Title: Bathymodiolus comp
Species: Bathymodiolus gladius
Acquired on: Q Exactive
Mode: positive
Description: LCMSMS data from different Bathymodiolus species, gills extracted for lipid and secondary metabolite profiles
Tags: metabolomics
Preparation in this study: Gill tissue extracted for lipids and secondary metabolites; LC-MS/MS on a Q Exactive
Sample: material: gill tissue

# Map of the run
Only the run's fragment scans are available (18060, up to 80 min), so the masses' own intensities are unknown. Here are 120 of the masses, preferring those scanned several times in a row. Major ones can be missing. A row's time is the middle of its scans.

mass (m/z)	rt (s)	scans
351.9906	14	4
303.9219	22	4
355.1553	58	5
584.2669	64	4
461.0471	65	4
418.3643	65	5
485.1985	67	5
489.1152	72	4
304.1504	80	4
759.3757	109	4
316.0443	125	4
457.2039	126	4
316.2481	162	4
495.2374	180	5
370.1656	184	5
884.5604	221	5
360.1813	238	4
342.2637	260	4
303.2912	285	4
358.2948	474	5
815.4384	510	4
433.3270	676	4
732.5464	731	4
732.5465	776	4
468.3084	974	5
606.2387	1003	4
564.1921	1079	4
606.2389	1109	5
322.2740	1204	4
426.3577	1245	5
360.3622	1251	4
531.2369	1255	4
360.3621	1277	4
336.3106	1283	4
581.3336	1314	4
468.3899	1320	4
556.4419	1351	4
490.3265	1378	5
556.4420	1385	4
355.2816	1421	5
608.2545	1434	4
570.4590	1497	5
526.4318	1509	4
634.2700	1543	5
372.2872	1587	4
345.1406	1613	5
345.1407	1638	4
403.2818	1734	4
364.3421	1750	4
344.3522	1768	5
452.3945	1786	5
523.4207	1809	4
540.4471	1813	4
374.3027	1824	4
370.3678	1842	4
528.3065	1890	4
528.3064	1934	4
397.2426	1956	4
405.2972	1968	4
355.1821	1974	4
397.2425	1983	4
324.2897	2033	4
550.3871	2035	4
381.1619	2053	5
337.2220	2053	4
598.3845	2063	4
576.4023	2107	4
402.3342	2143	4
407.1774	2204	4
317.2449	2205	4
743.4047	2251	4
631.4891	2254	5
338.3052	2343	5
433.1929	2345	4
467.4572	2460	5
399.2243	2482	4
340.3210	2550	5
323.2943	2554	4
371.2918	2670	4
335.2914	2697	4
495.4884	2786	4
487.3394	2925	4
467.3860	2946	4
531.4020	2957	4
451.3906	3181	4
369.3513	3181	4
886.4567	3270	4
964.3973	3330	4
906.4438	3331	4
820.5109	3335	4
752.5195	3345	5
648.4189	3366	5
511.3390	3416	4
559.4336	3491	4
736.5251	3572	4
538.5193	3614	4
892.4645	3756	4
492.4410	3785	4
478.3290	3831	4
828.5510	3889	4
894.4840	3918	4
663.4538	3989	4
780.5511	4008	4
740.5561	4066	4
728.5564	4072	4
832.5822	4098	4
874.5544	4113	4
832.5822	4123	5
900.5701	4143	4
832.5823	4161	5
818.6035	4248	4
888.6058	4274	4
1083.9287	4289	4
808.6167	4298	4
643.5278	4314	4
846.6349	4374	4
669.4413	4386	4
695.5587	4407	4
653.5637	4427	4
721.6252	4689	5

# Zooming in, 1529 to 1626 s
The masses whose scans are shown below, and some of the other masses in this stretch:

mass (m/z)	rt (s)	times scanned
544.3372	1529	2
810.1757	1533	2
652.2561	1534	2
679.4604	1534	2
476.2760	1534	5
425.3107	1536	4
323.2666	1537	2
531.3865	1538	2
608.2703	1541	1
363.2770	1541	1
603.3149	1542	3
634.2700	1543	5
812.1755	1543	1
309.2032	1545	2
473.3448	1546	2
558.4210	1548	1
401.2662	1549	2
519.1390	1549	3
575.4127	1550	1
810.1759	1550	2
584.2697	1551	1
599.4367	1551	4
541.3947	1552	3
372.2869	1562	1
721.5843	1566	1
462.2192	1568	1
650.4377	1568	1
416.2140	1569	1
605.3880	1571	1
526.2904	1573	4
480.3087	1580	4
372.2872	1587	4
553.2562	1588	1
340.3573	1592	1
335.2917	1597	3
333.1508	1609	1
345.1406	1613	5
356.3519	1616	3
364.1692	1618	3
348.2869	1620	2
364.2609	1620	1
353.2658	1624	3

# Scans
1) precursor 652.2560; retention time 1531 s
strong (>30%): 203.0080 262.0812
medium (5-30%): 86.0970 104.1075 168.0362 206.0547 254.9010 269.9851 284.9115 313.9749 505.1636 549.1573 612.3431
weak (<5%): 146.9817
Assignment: By mass alone: 104.1075 C5H14NO+, 86.0970 C5H12N+. Possible markers: 104.1075 (choline), 86.0970 (leucine or isoleucine immonium).

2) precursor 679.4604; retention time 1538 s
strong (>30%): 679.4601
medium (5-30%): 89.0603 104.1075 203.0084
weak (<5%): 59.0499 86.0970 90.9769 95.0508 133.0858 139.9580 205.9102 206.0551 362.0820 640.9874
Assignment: By mass alone: 104.1075 C5H14NO+, 89.0603 C4H9O2+, 86.0970 C5H12N+. Possible markers: 104.1075 (choline), 89.0603 (polyethylene glycol unit), 86.0970 (leucine or isoleucine immonium).

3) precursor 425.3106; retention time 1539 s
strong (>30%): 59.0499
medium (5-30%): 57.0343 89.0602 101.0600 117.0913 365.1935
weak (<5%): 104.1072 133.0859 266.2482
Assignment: Assigned ions: 117.0913 C6H13O2+, 101.0600 C5H9O2+, 59.0499 C3H7O+, 57.0343 C3H5O+. [M+H]+ of C21H44O8, probably PPG (7), CC(O)COC(C)COC(C)COC(C)COC(C)COC(C)COC(C)CO. Estimated probability 0.71. Class: Organooxygen compounds.
Structure candidates for C21H44O8 [M+H]+, most likely first:
PPG (7), CC(O)COC(C)COC(C)COC(C)COC(C)COC(C)COC(C)CO, p=0.71
none of these, p=0.29

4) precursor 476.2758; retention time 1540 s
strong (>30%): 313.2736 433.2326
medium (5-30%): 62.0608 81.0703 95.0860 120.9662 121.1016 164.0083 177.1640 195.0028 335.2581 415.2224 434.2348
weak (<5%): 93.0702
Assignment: Neutral losses: C2H8NO4P to 335.2581. Peaks explained: 433.2326 C19H39NaO7P+, 415.2224 C19H37NaO6P+. A weak lead: LPE 16:0, C21H44NO7P, [M+Na]+. Estimated probability 0.68.

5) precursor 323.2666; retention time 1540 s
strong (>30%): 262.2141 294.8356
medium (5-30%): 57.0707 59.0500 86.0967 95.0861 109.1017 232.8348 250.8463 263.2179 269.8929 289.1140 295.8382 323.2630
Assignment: By mass alone: 109.1017 C8H13+, 95.0861 C7H11+, 86.0967 C5H12N+.

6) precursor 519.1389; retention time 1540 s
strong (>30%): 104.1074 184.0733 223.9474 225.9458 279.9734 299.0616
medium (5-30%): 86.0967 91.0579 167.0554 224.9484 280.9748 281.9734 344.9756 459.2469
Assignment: Reads as siloxane background ion. A better scan would help confirm this. Estimated probability 0.93.

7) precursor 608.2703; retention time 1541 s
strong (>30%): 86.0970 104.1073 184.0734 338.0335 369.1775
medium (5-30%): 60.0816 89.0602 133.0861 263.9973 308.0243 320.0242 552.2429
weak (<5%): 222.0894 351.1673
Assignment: By mass alone: 133.0861 C6H13O3+, 104.1073 C5H14NO+, 89.0602 C4H9O2+, 86.0970 C5H12N+. Possible markers: 104.1073 (choline).

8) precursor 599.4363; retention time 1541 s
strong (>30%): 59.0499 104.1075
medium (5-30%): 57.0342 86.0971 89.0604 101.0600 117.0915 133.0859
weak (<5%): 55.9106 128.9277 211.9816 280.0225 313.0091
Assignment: Peaks explained: 101.0600 C5H9O2+, 59.0499 C3H7O+. Tentatively CC(O)COC(C)COC(C)COC(C)COC(C)COCC(C)OCC(C)OCC(C)OCC(C)OCC(C)O or a related isomer (C30H62O11, [M+H]+). Estimated probability 0.51. Class: Organooxygen compounds.

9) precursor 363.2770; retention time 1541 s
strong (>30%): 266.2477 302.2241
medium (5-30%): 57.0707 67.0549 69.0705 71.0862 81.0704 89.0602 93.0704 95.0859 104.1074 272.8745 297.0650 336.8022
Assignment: By mass alone: 104.1074 C5H14NO+, 95.0859 C7H11+, 89.0602 C4H9O2+, 81.0704 C6H9+, 71.0862 C5H11+. Possible markers: 104.1074 (choline), 89.0602 (polyethylene glycol unit).

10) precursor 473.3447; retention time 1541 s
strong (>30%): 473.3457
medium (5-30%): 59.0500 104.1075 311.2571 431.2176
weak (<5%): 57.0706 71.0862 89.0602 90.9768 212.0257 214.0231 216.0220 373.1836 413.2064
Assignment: By mass alone: 104.1075 C5H14NO+, 89.0602 C4H9O2+, 71.0862 C5H11+. Possible markers: 104.1075 (choline), 89.0602 (polyethylene glycol unit).

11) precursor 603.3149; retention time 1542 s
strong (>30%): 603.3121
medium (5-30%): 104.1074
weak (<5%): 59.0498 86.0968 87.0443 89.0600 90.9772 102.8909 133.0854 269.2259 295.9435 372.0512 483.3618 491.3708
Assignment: By mass alone: 104.1074 C5H14NO+, 89.0600 C4H9O2+, 87.0443 C4H7O2+, 86.0968 C5H12N+, 59.0498 C3H7O+. Possible markers: 104.1074 (choline).

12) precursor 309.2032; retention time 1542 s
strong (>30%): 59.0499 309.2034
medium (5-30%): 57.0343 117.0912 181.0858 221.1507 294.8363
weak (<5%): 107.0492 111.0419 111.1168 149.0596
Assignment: Assigned product ions: 117.0912 C6H13O2+, 59.0499 C3H7O+, 57.0343 C3H5O+. Tentatively 2,2,4-Trimethyl-1,3-pentadienol diisobutyrate, CC(C)C(=O)OCC(C)(C)C(OC(=O)C(C)C)C(C)C (C16H30O4, [M+Na]+). Estimated probability 0.52.
Structure candidates for C16H30O4 [M+Na]+, most likely first:
2,2,4-Trimethyl-1,3-pentadienol diisobutyrate, CC(C)C(=O)OCC(C)(C)C(OC(=O)C(C)C)C(C)C, p=0.52
none of these, p=0.48

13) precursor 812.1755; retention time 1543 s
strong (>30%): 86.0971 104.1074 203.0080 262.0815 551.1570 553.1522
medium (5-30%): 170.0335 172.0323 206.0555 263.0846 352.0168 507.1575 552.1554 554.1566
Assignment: By mass alone: 104.1074 C5H14NO+, 86.0971 C5H12N+. Possible markers: 104.1074 (choline).

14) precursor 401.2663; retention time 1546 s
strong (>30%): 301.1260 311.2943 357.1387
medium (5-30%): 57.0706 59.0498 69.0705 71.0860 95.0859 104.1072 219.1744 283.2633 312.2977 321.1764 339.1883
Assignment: The ion is C23H38NaO4+. Another ion of the same compound would help confirm this.

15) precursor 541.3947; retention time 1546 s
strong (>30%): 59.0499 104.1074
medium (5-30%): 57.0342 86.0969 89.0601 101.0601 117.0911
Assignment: Fragment formulas: 101.0601 C5H9O2+, 59.0499 C3H7O+. Likely PPG (9), CC(O)COC(C)COC(C)COC(C)COC(C)COC(C)COC(C)COC(C)COC(C)CO or a close isomer (C27H56O10, [M+H]+). Estimated probability 0.78. Class: Organooxygen compounds.
Structure candidates for C27H56O10 [M+H]+, most likely first:
PPG (9), CC(O)COC(C)COC(C)COC(C)COC(C)COC(C)COC(C)COC(C)COC(C)CO, p=0.38
none of these, p=0.62

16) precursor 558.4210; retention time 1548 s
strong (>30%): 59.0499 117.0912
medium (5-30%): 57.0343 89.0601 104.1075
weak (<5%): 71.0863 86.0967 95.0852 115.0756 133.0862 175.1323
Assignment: Peaks explained: 117.0912 C6H13O2+, 115.0756 C6H11O2+, 89.0601 C4H9O2+, 59.0499 C3H7O+, 57.0343 C3H5O+. [M+NH4]+ of C27H56O10, probably PPG (9), CC(O)COC(C)COC(C)COC(C)COC(C)COC(C)COC(C)COC(C)COC(C)CO. Estimated probability 0.89. Class: Organooxygen compounds.
Structure candidates for C27H56O10 [M+NH4]+, most likely first:
PPG (9), CC(O)COC(C)COC(C)COC(C)COC(C)COC(C)COC(C)COC(C)COC(C)CO, p=0.89
none of these, p=0.11

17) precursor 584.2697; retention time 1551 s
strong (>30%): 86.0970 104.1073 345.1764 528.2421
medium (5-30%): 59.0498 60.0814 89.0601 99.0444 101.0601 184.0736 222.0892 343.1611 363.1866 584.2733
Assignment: Ion formula probably C28H42NO12+. This spectrum alone may not be enough to confirm it. Estimated probability 0.57.

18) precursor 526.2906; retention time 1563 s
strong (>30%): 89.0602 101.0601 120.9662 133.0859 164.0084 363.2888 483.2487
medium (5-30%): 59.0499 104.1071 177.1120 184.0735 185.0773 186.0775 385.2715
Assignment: Assigned product ions: 483.2487 C23H41NaO7P+, 101.0601 C5H9O2+. The ion is C25H46NNaO7P+. Estimated probability 0.96. Class: Glycerophospholipids.

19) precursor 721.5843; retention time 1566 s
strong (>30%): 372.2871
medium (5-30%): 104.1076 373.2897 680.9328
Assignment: By mass alone: 104.1076 C5H14NO+. Tentative formulas, best first: C39H82N2O7P+ 0.12.

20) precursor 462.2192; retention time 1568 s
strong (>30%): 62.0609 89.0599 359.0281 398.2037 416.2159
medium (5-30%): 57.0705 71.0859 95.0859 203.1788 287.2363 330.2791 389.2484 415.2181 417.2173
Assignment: Neutral losses: CH2O2 to 416.2159, CH2O2 + H2O to 398.2037. By mass alone: 95.0859 C7H11+, 89.0599 C4H9O2+, 71.0859 C5H11+, 57.0705 C4H9+. Possible markers: 89.0599 (polyethylene glycol unit).

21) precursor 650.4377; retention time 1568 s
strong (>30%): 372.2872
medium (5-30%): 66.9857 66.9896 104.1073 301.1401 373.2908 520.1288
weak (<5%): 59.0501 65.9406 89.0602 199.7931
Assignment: By mass alone: 104.1073 C5H14NO+. Tentative formulas, best first: C35H60N3O8+ 0.29.

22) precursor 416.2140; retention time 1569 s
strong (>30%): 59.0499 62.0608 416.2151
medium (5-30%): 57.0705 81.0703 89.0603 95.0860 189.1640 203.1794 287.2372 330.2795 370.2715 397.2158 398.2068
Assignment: By mass alone: 95.0860 C7H11+, 89.0603 C4H9O2+, 81.0703 C6H9+, 57.0705 C4H9+. Possible markers: 89.0603 (polyethylene glycol unit).

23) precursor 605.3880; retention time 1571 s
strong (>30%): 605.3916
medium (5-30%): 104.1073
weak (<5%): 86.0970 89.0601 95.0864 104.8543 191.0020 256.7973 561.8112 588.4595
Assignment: By mass alone: 104.1073 C5H14NO+, 89.0601 C4H9O2+, 86.0970 C5H12N+. Possible markers: 104.1073 (choline), 89.0601 (polyethylene glycol unit).

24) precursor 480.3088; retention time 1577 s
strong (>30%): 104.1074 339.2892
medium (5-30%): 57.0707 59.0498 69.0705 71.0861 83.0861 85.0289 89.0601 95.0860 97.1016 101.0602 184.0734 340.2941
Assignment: Assigned ions: 104.1074 C5H14NO+, 83.0861 C6H11+, 69.0705 C5H9+, 57.0707 C4H9+. The ion is C23H47NO7P+. Estimated probability 1.00. Class: Glycerophospholipids.

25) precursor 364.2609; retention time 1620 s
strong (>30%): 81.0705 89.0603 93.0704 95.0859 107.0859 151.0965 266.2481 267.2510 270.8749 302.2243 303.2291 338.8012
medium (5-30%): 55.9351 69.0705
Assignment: By mass alone: 107.0859 C8H11+, 95.0859 C7H11+, 93.0704 C7H9+, 89.0603 C4H9O2+, 81.0705 C6H9+. Possible markers: 89.0603 (polyethylene glycol unit).

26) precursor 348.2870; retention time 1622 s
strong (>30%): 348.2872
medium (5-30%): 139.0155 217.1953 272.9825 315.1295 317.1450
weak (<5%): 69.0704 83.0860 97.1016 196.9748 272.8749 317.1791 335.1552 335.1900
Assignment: By mass alone: 97.1016 C7H13+, 83.0860 C6H11+, 69.0704 C5H9+.

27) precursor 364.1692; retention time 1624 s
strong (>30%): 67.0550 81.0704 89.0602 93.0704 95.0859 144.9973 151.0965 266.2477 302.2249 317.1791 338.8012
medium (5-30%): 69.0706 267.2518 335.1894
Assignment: By mass alone: 95.0859 C7H11+, 93.0704 C7H9+, 89.0602 C4H9O2+, 81.0704 C6H9+, 69.0706 C5H9+. Possible markers: 89.0602 (polyethylene glycol unit).

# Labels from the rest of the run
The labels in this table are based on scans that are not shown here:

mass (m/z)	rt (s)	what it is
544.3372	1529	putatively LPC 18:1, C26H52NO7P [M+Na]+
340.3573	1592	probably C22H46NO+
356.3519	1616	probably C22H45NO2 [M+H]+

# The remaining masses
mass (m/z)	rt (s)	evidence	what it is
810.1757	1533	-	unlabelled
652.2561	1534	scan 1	unlabelled
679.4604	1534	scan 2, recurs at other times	unlabelled (perhaps background, or a peak's tail)
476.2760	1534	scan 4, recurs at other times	tentatively LPE 16:0, C21H44NO7P [M+Na]+ (perhaps background, or a peak's tail)
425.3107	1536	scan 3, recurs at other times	likely PPG (7), C21H44O8 [M+H]+, usually a lab contaminant (perhaps background, or a peak's tail)
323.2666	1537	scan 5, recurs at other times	unlabelled (perhaps background, or a peak's tail)
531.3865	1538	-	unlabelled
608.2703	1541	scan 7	unlabelled
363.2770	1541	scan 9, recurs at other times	unlabelled (perhaps background, or a peak's tail)
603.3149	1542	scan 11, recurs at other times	unlabelled (perhaps background, or a peak's tail)
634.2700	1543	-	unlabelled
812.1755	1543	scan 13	unlabelled
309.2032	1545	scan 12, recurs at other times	tentatively 2,2,4-Trimethyl-1,3-pentadienol diisobutyrate, C16H30O4 [M+Na]+, usually a lab contaminant (perhaps background, or a peak's tail)
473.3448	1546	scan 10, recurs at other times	unlabelled (perhaps background, or a peak's tail)
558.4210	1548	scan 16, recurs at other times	likely PPG (9), C27H56O10 [M+NH4]+, usually a lab contaminant (perhaps background, or a peak's tail)
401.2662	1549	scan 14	probably C23H38NaO4+
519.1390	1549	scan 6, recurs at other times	probably a siloxane background ion (perhaps background, or a peak's tail)
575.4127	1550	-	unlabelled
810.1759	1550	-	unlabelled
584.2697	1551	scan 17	tentatively C28H42NO12+
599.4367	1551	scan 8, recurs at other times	tentatively CC(O)COC(C)COC(C)COC(C)COC(C)COCC(C)OCC(C)OCC(C)OCC(C)OCC(C)O or an isomer, C30H62O11 [M+H]+, usually a lab contaminant (perhaps background, or a peak's tail)
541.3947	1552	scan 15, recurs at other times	likely PPG (9) or an isomer, C27H56O10 [M+H]+, usually a lab contaminant (perhaps background, or a peak's tail)
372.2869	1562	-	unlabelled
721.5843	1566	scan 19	unlabelled
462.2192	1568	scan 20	unlabelled
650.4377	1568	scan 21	unlabelled
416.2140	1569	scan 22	unlabelled
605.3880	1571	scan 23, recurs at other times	unlabelled (perhaps background, or a peak's tail)
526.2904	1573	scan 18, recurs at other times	C25H46NNaO7P+ (perhaps background, or a peak's tail)
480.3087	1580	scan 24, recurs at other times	C23H47NO7P+ (perhaps background, or a peak's tail)
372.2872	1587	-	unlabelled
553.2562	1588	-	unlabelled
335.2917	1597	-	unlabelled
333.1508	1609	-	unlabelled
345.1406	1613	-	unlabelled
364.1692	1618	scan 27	unlabelled
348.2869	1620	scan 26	unlabelled
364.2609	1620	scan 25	unlabelled
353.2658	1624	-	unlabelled